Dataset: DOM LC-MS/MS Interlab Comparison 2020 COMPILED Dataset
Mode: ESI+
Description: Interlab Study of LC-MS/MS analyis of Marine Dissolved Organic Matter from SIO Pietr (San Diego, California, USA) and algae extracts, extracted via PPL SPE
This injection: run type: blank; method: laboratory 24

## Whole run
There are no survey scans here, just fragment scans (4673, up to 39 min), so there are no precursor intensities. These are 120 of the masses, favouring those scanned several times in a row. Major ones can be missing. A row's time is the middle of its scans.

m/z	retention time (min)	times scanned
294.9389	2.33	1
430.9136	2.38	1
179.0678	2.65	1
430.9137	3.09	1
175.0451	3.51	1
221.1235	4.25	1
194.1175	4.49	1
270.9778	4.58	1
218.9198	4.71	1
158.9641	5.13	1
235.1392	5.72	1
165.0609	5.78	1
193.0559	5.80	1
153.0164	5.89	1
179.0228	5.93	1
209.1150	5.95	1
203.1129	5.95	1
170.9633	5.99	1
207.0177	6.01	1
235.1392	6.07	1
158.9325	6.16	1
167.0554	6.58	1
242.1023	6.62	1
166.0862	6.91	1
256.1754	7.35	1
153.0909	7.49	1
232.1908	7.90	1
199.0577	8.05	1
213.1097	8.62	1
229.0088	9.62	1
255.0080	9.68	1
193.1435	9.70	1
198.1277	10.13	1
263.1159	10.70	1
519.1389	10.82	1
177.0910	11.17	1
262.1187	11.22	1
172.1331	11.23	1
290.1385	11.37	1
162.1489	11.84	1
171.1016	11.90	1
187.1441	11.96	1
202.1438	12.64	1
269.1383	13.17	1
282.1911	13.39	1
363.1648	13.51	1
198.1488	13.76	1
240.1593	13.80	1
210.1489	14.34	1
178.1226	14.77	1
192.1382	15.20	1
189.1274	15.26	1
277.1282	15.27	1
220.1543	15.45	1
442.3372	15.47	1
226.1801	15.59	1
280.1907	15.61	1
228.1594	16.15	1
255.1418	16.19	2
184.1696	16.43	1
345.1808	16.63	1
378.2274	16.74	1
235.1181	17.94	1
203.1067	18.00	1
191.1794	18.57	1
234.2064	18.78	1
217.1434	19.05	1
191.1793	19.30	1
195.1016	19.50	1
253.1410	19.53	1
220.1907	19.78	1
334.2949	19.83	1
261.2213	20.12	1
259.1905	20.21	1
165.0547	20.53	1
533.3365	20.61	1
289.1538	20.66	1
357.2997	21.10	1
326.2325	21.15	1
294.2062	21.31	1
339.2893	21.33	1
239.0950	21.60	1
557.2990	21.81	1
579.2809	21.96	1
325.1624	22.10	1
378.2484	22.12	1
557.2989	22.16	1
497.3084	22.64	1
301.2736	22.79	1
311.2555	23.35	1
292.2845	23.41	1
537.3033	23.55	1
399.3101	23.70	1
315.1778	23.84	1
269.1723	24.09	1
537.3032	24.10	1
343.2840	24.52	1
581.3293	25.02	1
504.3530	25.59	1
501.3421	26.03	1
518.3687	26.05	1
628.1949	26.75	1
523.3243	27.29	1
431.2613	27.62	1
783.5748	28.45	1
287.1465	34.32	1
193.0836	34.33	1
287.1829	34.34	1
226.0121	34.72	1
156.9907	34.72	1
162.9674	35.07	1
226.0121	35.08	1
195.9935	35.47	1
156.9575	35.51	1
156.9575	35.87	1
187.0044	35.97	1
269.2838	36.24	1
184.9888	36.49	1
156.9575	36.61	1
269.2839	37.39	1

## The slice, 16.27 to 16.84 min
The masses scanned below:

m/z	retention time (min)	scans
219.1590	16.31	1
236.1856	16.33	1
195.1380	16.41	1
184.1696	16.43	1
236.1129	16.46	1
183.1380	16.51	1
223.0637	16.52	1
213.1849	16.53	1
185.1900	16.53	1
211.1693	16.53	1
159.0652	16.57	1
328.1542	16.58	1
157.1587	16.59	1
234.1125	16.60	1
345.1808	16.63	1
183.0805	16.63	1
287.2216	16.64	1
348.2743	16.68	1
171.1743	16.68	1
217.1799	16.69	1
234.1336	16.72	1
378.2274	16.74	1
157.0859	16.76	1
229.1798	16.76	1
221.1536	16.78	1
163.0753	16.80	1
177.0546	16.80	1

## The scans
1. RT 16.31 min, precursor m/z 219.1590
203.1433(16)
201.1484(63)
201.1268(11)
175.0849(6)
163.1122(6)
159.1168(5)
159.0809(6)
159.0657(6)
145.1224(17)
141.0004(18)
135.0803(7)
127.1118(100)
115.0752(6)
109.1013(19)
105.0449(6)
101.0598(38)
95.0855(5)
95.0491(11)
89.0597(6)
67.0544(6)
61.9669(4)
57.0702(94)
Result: C11H22O4, [M+H]+: MG 8:0 or an isomer (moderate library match). The spectrum gives chain length, not branching or attachment site.
Assigned peaks:
- 57.0702 C4H9+
- 67.0544 C5H7+
- 89.0597 C4H9O2+
- 109.1013 C8H13+
- 127.1118 C8H15O+ (C3H8O3 lost)
- 145.1224 C8H17O2+ (C3H6O2 lost)
- 201.1484 C11H21O3+ (H2O lost)

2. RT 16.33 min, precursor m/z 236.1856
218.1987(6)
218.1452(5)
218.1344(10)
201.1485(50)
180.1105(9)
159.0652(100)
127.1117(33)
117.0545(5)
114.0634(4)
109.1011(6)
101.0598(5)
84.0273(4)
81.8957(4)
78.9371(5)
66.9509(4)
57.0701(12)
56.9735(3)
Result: Comes out with scan 1, and the two masses fit one molecule, C11H22O4, as [M+H]+ there and [M+NH4]+ here. That would make the ion C11H26NO4+.

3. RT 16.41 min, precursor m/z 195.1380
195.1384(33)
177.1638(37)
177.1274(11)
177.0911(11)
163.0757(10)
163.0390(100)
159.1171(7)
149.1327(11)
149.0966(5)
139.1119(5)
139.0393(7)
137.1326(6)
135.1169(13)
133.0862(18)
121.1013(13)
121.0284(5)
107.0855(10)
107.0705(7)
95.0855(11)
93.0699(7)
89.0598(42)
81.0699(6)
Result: Likely formula C12H18O2 ([M+H]+, ion C12H19O2+).

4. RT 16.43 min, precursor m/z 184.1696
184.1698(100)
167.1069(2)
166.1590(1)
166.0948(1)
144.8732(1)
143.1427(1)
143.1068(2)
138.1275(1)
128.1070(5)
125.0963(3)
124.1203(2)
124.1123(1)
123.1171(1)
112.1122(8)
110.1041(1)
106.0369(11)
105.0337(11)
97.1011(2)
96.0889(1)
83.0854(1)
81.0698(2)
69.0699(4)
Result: Likely formula C11H21NO ([M+H]+, ion C11H22NO+).

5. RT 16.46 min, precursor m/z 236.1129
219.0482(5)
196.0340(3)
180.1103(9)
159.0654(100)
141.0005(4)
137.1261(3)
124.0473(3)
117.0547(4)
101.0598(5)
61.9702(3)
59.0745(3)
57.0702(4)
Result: [M+NH4]+ of C9H14O6; a weak lead is triacetin, CC(=O)OCC(COC(C)=O)OC(C)=O or something close to it. (p = 0.62).
Assigned peaks:
- 101.0598 C5H9O2+
- 117.0547 C5H9O3+
- 159.0654 C7H11O4+ (C2H7NO2 lost)
Candidates for C9H14O6 [M+NH4]+, with the chance of each:
- triacetin, CC(=O)OCC(COC(C)=O)OC(C)=O (0.38)
- 1,1-diacetyloxypropan-2-yl acetate, CC(=O)OC(C)C(OC(C)=O)OC(C)=O (0.08)
- other (0.54)

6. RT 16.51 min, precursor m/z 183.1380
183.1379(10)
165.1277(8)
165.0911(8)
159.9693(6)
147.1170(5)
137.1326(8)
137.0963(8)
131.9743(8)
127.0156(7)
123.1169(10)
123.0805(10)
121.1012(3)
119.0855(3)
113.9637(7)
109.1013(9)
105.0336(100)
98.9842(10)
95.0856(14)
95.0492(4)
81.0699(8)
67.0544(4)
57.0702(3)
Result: Likely formula C11H18O2 ([M+H]+, ion C11H19O2+). Much of the strong signal is not assigned to this ion.

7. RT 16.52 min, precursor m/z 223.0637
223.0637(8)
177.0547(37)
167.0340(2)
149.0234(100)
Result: Probably not a sample metabolite as such: calcium adduct ion, CaC10H15O3+. (p = 0.57)

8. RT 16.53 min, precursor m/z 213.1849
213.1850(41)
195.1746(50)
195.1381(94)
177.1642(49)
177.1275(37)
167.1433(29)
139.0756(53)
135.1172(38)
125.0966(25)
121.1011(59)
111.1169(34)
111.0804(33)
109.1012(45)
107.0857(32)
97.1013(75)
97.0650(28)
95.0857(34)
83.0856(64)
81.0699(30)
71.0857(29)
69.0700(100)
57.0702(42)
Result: Likely formula C13H24O2 ([M+H]+, ion C13H25O2+). (p = 0.83).
Assigned peaks:
- 57.0702 C4H9+
- 69.0700 C5H9+
- 71.0857 C5H11+
- 81.0699 C6H9+
- 83.0856 C6H11+
- 95.0857 C7H11+
- 97.0650 C6H9O+
- 97.1013 C7H13+
- 107.0857 C8H11+
- 109.1012 C8H13+
- 111.0804 C7H11O+
- 111.1169 C8H15+
- 125.0966 C8H13O+ (C5H12O lost)
- 135.1172 C10H15+
- 167.1433 C11H19O+ (C2H6O lost)
- 177.1642 C13H21+ (2 H2O lost)
- 195.1746 C13H23O+ (H2O lost)
- 213.1850 C13H25O2+ precursor

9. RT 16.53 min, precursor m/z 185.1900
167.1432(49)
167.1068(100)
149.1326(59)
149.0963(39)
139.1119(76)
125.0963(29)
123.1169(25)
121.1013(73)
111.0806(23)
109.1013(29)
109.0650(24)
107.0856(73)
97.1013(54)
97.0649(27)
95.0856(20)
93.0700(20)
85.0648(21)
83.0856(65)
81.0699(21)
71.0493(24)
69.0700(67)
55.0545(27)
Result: Likely formula C12H24O ([M+H]+, ion C12H25O+). Much of the strong signal is not assigned to this ion.

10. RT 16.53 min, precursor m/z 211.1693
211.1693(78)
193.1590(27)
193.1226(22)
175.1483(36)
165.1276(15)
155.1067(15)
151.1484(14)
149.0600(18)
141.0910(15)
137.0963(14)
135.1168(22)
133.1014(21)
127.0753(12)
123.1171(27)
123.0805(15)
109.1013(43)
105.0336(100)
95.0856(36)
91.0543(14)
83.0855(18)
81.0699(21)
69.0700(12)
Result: Likely formula C13H22O2 ([M+H]+, ion C13H23O2+). (p = 0.86).
Assigned peaks:
- 69.0700 C5H9+
- 81.0699 C6H9+
- 83.0855 C6H11+
- 91.0543 C7H7+
- 95.0856 C7H11+
- 109.1013 C8H13+
- 123.0805 C8H11O+ (C5H12O lost)
- 123.1171 C9H15+ (C4H8O2 lost)
- 127.0753 C7H11O2+ (C6H12 lost)
- 133.1014 C10H13+
- 135.1168 C10H15+ (C3H8O2 lost)
- 137.0963 C9H13O+ (C4H10O lost)
- 141.0910 C8H13O2+ (C5H10 lost)
- 151.1484 C11H19+ (C2H4O2 lost)
- 155.1067 C9H15O2+ (C4H8 lost)
- 165.1276 C11H17O+ (C2H6O lost)
- 175.1483 C13H19+ (2 H2O lost)
- 193.1590 C13H21O+ (H2O lost)
- 211.1693 C13H23O2+ precursor

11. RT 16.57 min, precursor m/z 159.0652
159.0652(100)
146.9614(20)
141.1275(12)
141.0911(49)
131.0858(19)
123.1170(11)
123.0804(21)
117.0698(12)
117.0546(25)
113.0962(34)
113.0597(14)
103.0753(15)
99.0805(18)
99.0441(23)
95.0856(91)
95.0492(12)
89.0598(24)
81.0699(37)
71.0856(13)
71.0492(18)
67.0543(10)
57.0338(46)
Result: Likely formula C7H10O4 ([M+H]+, ion C7H11O4+). (p = 0.84).
Assigned peaks:
- 57.0338 C3H5O+
- 67.0543 C5H7+ (C2H4O4 lost)
- 71.0492 C4H7O+ (C3H4O3 lost)
- 71.0856 C5H11+ (C2O4 lost)
- 81.0699 C6H9+ (CH2O4 lost)
- 89.0598 C4H9O2+ (C3H2O2 lost)
- 95.0492 C6H7O+ (CH2O2 + H2O lost)
- 99.0441 C5H7O2+ (C2H4O2 lost)
- 103.0753 C5H11O2+ (C2O2 lost)
- 113.0597 C6H9O2+ (CH2O2 lost)
- 117.0546 C5H9O3+ (C2H2O lost)
- 159.0652 C7H11O4+ precursor

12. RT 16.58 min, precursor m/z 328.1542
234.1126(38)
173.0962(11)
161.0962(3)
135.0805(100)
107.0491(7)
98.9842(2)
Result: Likely formula C19H21NO4 ([M+H]+, ion C19H22NO4+). (p = 0.86).
Assigned peaks:
- 107.0491 C7H7O+
- 135.0805 C9H11O+
- 173.0962 C12H13O+
- 234.1126 C13H16NO3+ (C6H6O lost)

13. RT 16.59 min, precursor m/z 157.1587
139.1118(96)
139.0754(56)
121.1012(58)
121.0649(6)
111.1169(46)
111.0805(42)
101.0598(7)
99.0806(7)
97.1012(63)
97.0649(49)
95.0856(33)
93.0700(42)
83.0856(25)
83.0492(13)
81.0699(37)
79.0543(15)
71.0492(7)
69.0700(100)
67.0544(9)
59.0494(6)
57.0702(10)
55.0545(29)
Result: Likely formula C10H20O ([M+H]+, ion C10H21O+).

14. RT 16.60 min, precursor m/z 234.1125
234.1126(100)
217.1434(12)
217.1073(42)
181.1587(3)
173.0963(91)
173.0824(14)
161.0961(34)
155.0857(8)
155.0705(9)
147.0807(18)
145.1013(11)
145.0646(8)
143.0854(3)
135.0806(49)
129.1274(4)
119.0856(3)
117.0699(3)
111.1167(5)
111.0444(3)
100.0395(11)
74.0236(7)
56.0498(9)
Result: Likely formula C13H15NO3 ([M+H]+, ion C13H16NO3+). (p = 0.92).
Assigned peaks:
- 56.0498 C3H6N+
- 74.0236 C2H4NO2+
- 100.0395 C4H6NO2+
- 135.0806 C9H11O+ (C4H5NO2 lost)
- 145.0646 C10H9O+ (C3H7NO2 lost)
- 145.1013 C11H13+ (C2H3NO3 lost)
- 147.0807 C10H11O+ (C3H5NO2 lost)
- 155.0705 C8H11O3+ (C5H5N lost)
- 155.0857 C12H11+ (CH5NO3 lost)
- 161.0961 C11H13O+ (C2H3NO2 lost)
- 173.0963 C12H13O+ (CH3NO2 lost)
- 234.1126 C13H16NO3+ precursor

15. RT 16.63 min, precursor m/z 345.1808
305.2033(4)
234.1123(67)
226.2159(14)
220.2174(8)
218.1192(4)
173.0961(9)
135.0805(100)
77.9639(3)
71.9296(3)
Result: Elutes with scan 12, and the two masses fit one molecule, C19H21NO4, as [M+H]+ there and [M+NH4]+ here. The ion is then C19H25N2O4+.
Assigned peaks:
- 135.0805 C9H11O+
- 173.0961 C12H13O+
- 234.1123 C13H16NO3+

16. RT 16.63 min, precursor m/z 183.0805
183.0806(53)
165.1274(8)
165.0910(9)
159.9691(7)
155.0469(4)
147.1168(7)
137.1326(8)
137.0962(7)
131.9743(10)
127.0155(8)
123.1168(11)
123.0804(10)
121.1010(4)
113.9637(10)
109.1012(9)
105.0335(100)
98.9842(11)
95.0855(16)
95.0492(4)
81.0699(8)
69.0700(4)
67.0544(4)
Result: [M+H]+ of C13H10O; a weak lead is Benzophenone, O=C(c1ccccc1)c1ccccc1 or something close to it. (p = 0.50).
Assigned peaks:
- 105.0335 C7H5O+ (C6H6 lost)
- 183.0806 C13H11O+ precursor
Candidates for C13H10O [M+H]+, with the chance of each:
- Benzophenone, O=C(c1ccccc1)c1ccccc1 (0.36)
- other (0.64)

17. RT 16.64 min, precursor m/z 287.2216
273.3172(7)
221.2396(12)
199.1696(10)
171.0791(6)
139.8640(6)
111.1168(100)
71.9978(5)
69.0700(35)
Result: [M+H]+ of C16H30O4; probably 2,2,4-Trimethyl-1,3-pentadienol diisobutyrate, CC(C)C(=O)OCC(C)(C)C(OC(=O)C(C)C)C(C)C or a near isomer. (p = 0.72).
Assigned peaks:
- 69.0700 C5H9+
- 111.1168 C8H15+
- 199.1696 C12H23O2+ (C4H8O2 lost)
Candidates for C16H30O4 [M+H]+, with the chance of each:
- 2,2,4-Trimethyl-1,3-pentadienol diisobutyrate, CC(C)C(=O)OCC(C)(C)C(OC(=O)C(C)C)C(C)C (0.45)
- other (0.55)

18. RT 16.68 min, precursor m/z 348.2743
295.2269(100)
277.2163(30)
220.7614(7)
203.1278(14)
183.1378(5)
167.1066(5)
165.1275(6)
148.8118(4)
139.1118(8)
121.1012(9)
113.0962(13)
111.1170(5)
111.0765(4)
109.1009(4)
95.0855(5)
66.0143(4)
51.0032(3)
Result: Likely formula C18H34O5 ([M+NH4]+, ion C18H38NO5+). (p = 0.95). Likely class: Fatty Acyls.
Assigned peaks:
- 95.0855 C7H11+
- 109.1009 C8H13+
- 111.1170 C8H15+
- 113.0962 C7H13O+
- 121.1012 C9H13+
- 139.1118 C9H15O+
- 165.1275 C11H17O+
- 167.1066 C10H15O2+
- 183.1378 C11H19O2+
- 203.1278 C10H19O4+
- 277.2163 C18H29O2+
- 295.2269 C18H31O3+ (2 H2O + NH3 lost)

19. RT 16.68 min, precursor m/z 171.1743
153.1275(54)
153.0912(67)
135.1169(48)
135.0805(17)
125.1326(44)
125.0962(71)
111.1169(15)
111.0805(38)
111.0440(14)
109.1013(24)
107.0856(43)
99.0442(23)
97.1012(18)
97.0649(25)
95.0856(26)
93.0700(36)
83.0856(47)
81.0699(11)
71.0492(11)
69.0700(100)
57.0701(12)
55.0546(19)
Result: Likely formula C11H22O ([M+H]+, ion C11H23O+).

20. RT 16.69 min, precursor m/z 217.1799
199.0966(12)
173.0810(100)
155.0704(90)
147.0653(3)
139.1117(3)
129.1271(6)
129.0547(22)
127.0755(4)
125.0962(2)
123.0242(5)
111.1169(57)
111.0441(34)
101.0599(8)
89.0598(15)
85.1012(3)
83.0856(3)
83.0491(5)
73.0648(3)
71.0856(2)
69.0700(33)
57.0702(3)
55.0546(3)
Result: Likely formula C12H24O3 ([M+H]+, ion C12H25O3+).

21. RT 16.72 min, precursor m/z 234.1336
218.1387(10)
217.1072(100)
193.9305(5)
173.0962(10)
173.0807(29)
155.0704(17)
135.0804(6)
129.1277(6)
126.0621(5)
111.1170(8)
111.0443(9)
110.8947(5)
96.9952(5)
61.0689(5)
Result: [M+NH4]+ of C10H16O5: Lactone G (AA-DEG), O=C1CCCCC(=O)OCCOCCO1, or an isomer much like it. (p = 0.90).
Assigned peaks:
- 111.0443 C6H7O2+
- 111.1170 C8H15+
- 129.1277 C8H17O+
- 135.0804 C9H11O+
- 155.0704 C8H11O3+
- 173.0807 C8H13O4+ (C2H7NO lost)
- 217.1072 C10H17O5+ (NH3 lost)
Candidates for C10H16O5 [M+NH4]+, with the chance of each:
- Lactone G (AA-DEG), O=C1CCCCC(=O)OCCOCCO1 (0.44)
- other (0.56)

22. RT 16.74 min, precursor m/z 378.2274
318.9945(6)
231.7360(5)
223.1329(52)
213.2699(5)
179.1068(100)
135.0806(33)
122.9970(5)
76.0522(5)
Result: [M+NH4]+ of C21H28O5, probably CC(C)(c1ccc(OCCO)cc1)c1ccc(OCCOCCO)cc1. (p = 0.81).
Assigned peaks:
- 135.0806 C9H11O+
- 179.1068 C11H15O2+ (*C(C)(C)c1ccc(OCCO)cc1)
- 223.1329 C13H19O3+ (*C(C)(C)c1ccc(OCCOCCO)cc1)
Candidates for C21H28O5 [M+NH4]+, with the chance of each:
- CC(C)(c1ccc(OCCO)cc1)c1ccc(OCCOCCO)cc1 (0.81)
- other (0.19)

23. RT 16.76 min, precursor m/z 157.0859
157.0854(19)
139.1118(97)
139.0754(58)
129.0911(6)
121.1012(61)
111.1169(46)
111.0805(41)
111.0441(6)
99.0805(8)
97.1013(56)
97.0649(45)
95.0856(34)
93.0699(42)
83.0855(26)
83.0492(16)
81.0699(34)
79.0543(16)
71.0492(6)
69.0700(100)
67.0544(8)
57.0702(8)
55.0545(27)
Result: Likely formula C8H12O3 ([M+H]+, ion C8H13O3+). (p = 0.76).
Assigned peaks:
- 55.0545 C4H7+
- 57.0702 C4H9+
- 67.0544 C5H7+ (C3H6O3 lost)
- 69.0700 C5H9+ (C3H4O3 lost)
- 71.0492 C4H7O+ (C4H6O2 lost)
- 79.0543 C6H7+ (C2H6O3 lost)
- 81.0699 C6H9+ (C2H4O3 lost)
- 83.0492 C5H7O+ (C3H6O2 lost)
- 83.0855 C6H11+ (C2H2O3 lost)
- 93.0699 C7H9+ (CH2O2 + H2O lost)
- 95.0856 C7H11+ (CH2O3 lost)
- 97.0649 C6H9O+ (C2H4O2 lost)
- 99.0805 C6H11O+ (C2H2O2 lost)
- 111.0441 C6H7O2+ (C2H6O lost)
- 111.0805 C7H11O+ (CH2O2 lost)
- 129.0911 C7H13O2+ (CO lost)
- 139.0754 C8H11O2+ (H2O lost)
- 157.0854 C8H13O3+ precursor

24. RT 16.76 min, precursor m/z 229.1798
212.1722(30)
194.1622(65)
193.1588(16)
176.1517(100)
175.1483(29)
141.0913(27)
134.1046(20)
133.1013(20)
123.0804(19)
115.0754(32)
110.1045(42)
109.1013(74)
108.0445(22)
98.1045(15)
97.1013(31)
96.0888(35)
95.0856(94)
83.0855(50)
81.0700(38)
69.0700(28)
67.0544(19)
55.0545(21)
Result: Likely formula C13H24O3 ([M+H]+, ion C13H25O3+). (p = 0.76).
Assigned peaks:
- 55.0545 C4H7+
- 67.0544 C5H7+
- 69.0700 C5H9+
- 81.0700 C6H9+
- 83.0855 C6H11+
- 95.0856 C7H11+
- 97.1013 C7H13+
- 109.1013 C8H13+
- 115.0754 C6H11O2+
- 123.0804 C8H11O+
- 133.1013 C10H13+
- 141.0913 C8H13O2+ (C5H12O lost)
- 175.1483 C13H19+ (3 H2O lost)
- 193.1588 C13H21O+ (2 H2O lost)

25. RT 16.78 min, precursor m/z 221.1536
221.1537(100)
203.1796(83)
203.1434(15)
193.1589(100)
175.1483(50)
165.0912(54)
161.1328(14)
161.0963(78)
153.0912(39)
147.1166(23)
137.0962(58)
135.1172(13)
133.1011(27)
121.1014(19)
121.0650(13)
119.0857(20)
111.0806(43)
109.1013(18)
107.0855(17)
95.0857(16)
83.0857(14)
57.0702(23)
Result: Likely formula C14H20O2 ([M+H]+, ion C14H21O2+). (p = 0.78).
Assigned peaks:
- 57.0702 C4H9+
- 83.0857 C6H11+
- 95.0857 C7H11+
- 107.0855 C8H11+
- 109.1013 C8H13+
- 111.0806 C7H11O+
- 119.0857 C9H11+
- 121.0650 C8H9O+
- 121.1014 C9H13+
- 133.1011 C10H13+ (C4H8O2 lost)
- 135.1172 C10H15+ (C4H6O2 lost)
- 137.0962 C9H13O+ (C5H8O lost)
- 147.1166 C11H15+ (C3H6O2 lost)
- 153.0912 C9H13O2+ (C5H8 lost)
- 161.0963 C11H13O+ (C3H8O lost)
- 161.1328 C12H17+ (C2H4O2 lost)
- 165.0912 C10H13O2+ (C4H8 lost)
- 175.1483 C13H19+ (CH2O2 lost)
- 193.1589 C13H21O+ (CO lost)
- 203.1434 C14H19O+ (H2O lost)
- 221.1537 C14H21O2+ precursor
Candidates for C14H20O2 [M+H]+, with the chance of each:
- 2,6-Di-tert-butyl-1,4-benzoquinone, CC(C)(C)C1=CC(=O)C=C(C(C)(C)C)C1=O (0.16)
- 3,5-Di-tert-butyl-o-benzoquinone, CC(C)(C)C1=CC(=O)C(=O)C(C(C)(C)C)=C1 (0.07)
- CC(C)(C)C1=CC(=O)C(C(C)(C)C)=CC1=O (0.05)
- other (0.72)

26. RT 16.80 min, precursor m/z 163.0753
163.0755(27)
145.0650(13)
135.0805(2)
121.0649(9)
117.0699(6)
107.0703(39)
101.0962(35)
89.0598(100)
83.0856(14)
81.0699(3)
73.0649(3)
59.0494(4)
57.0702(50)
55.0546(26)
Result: Ion formula C10H11O2+; adduct and structure open.

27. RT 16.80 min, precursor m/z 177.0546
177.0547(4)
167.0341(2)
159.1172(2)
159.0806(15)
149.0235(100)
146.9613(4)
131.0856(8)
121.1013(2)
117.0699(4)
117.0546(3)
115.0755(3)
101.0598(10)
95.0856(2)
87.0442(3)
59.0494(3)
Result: [M+H-H2O]+ of C10H10O4; a weak lead is Monoethyl phthalate, CCOC(=O)c1ccccc1C(=O)O or something close to it. (p = 0.61).
Assigned peaks:
- 149.0235 C8H5O3+ (C2H4 lost)
- 177.0547 C10H9O3+ precursor
Candidates for C10H10O4 [M+H-H2O]+, with the chance of each:
- Monoethyl phthalate, CCOC(=O)c1ccccc1C(=O)O (0.27)
- other (0.73)

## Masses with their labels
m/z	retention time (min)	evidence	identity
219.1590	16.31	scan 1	tentatively MG 8:0 or an isomer, C11H22O4 [M+H]+
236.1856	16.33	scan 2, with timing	probably [M+NH4]+ of the molecule that gives 219.1590 (tentatively MG 8:0 or an isomer)
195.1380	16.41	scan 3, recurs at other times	probably C12H18O2 [M+H]+ (perhaps background, or a peak's tail)
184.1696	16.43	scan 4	probably C11H21NO [M+H]+
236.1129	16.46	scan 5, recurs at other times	tentatively triacetin or an isomer, C9H14O6 [M+NH4]+ (perhaps background, or a peak's tail)
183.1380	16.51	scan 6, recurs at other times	probably C11H18O2 [M+H]+ (the spectrum may be mixed) (perhaps background, or a peak's tail)
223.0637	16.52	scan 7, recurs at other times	probably a calcium adduct ion (perhaps background, or a peak's tail)
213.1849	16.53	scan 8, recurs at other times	probably C13H24O2 [M+H]+ (perhaps background, or a peak's tail)
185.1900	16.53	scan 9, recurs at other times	probably C12H24O [M+H]+ (the spectrum may be mixed) (perhaps background, or a peak's tail)
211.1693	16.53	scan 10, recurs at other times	probably C13H22O2 [M+H]+ (perhaps background, or a peak's tail)
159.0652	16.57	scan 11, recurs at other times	probably C7H10O4 [M+H]+ (perhaps background, or a peak's tail)
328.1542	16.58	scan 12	probably C19H21NO4 [M+H]+
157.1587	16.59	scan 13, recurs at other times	probably C10H20O [M+H]+ (perhaps background, or a peak's tail)
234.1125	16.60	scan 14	probably C13H15NO3 [M+H]+
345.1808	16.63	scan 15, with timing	probably [M+NH4]+ of the molecule that gives 328.1542 (C19H21NO4)
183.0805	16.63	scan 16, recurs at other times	tentatively Benzophenone or an isomer, C13H10O [M+H]+, usually a lab contaminant (perhaps background, or a peak's tail)
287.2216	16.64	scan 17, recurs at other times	likely 2,2,4-Trimethyl-1,3-pentadienol diisobutyrate or an isomer, C16H30O4 [M+H]+, usually a lab contaminant (perhaps background, or a peak's tail)
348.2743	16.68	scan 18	probably C18H34O5 [M+NH4]+
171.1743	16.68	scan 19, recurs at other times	probably C11H22O [M+H]+ (perhaps background, or a peak's tail)
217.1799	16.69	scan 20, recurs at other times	probably C12H24O3 [M+H]+ (perhaps background, or a peak's tail)
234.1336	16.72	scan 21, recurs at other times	Lactone G (AA-DEG) or an isomer, C10H16O5 [M+NH4]+, usually a lab contaminant (perhaps background, or a peak's tail)
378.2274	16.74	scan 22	likely CC(C)(c1ccc(OCCO)cc1)c1ccc(OCCOCCO)cc1, C21H28O5 [M+NH4]+, usually a lab contaminant
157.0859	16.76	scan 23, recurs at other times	probably C8H12O3 [M+H]+ (perhaps background, or a peak's tail)
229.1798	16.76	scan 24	probably C13H24O3 [M+H]+
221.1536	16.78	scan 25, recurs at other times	probably C14H20O2 [M+H]+ (perhaps background, or a peak's tail)
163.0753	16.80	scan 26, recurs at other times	probably C10H11O2+ (perhaps background, or a peak's tail)
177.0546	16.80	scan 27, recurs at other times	tentatively Monoethyl phthalate or an isomer, C10H10O4 [M+H-H2O]+, usually a lab contaminant (perhaps background, or a peak's tail)

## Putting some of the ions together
- At 16.31 min, 2 masses probably come from one molecule, tentatively MG 8:0 or an isomer (C11H22O4): 219.1590 [M+H]+ and 236.1856 [M+NH4]+.
- At 16.58 min, 2 masses probably come from one molecule, C19H21NO4: 328.1542 [M+H]+ and 345.1808 [M+NH4]+.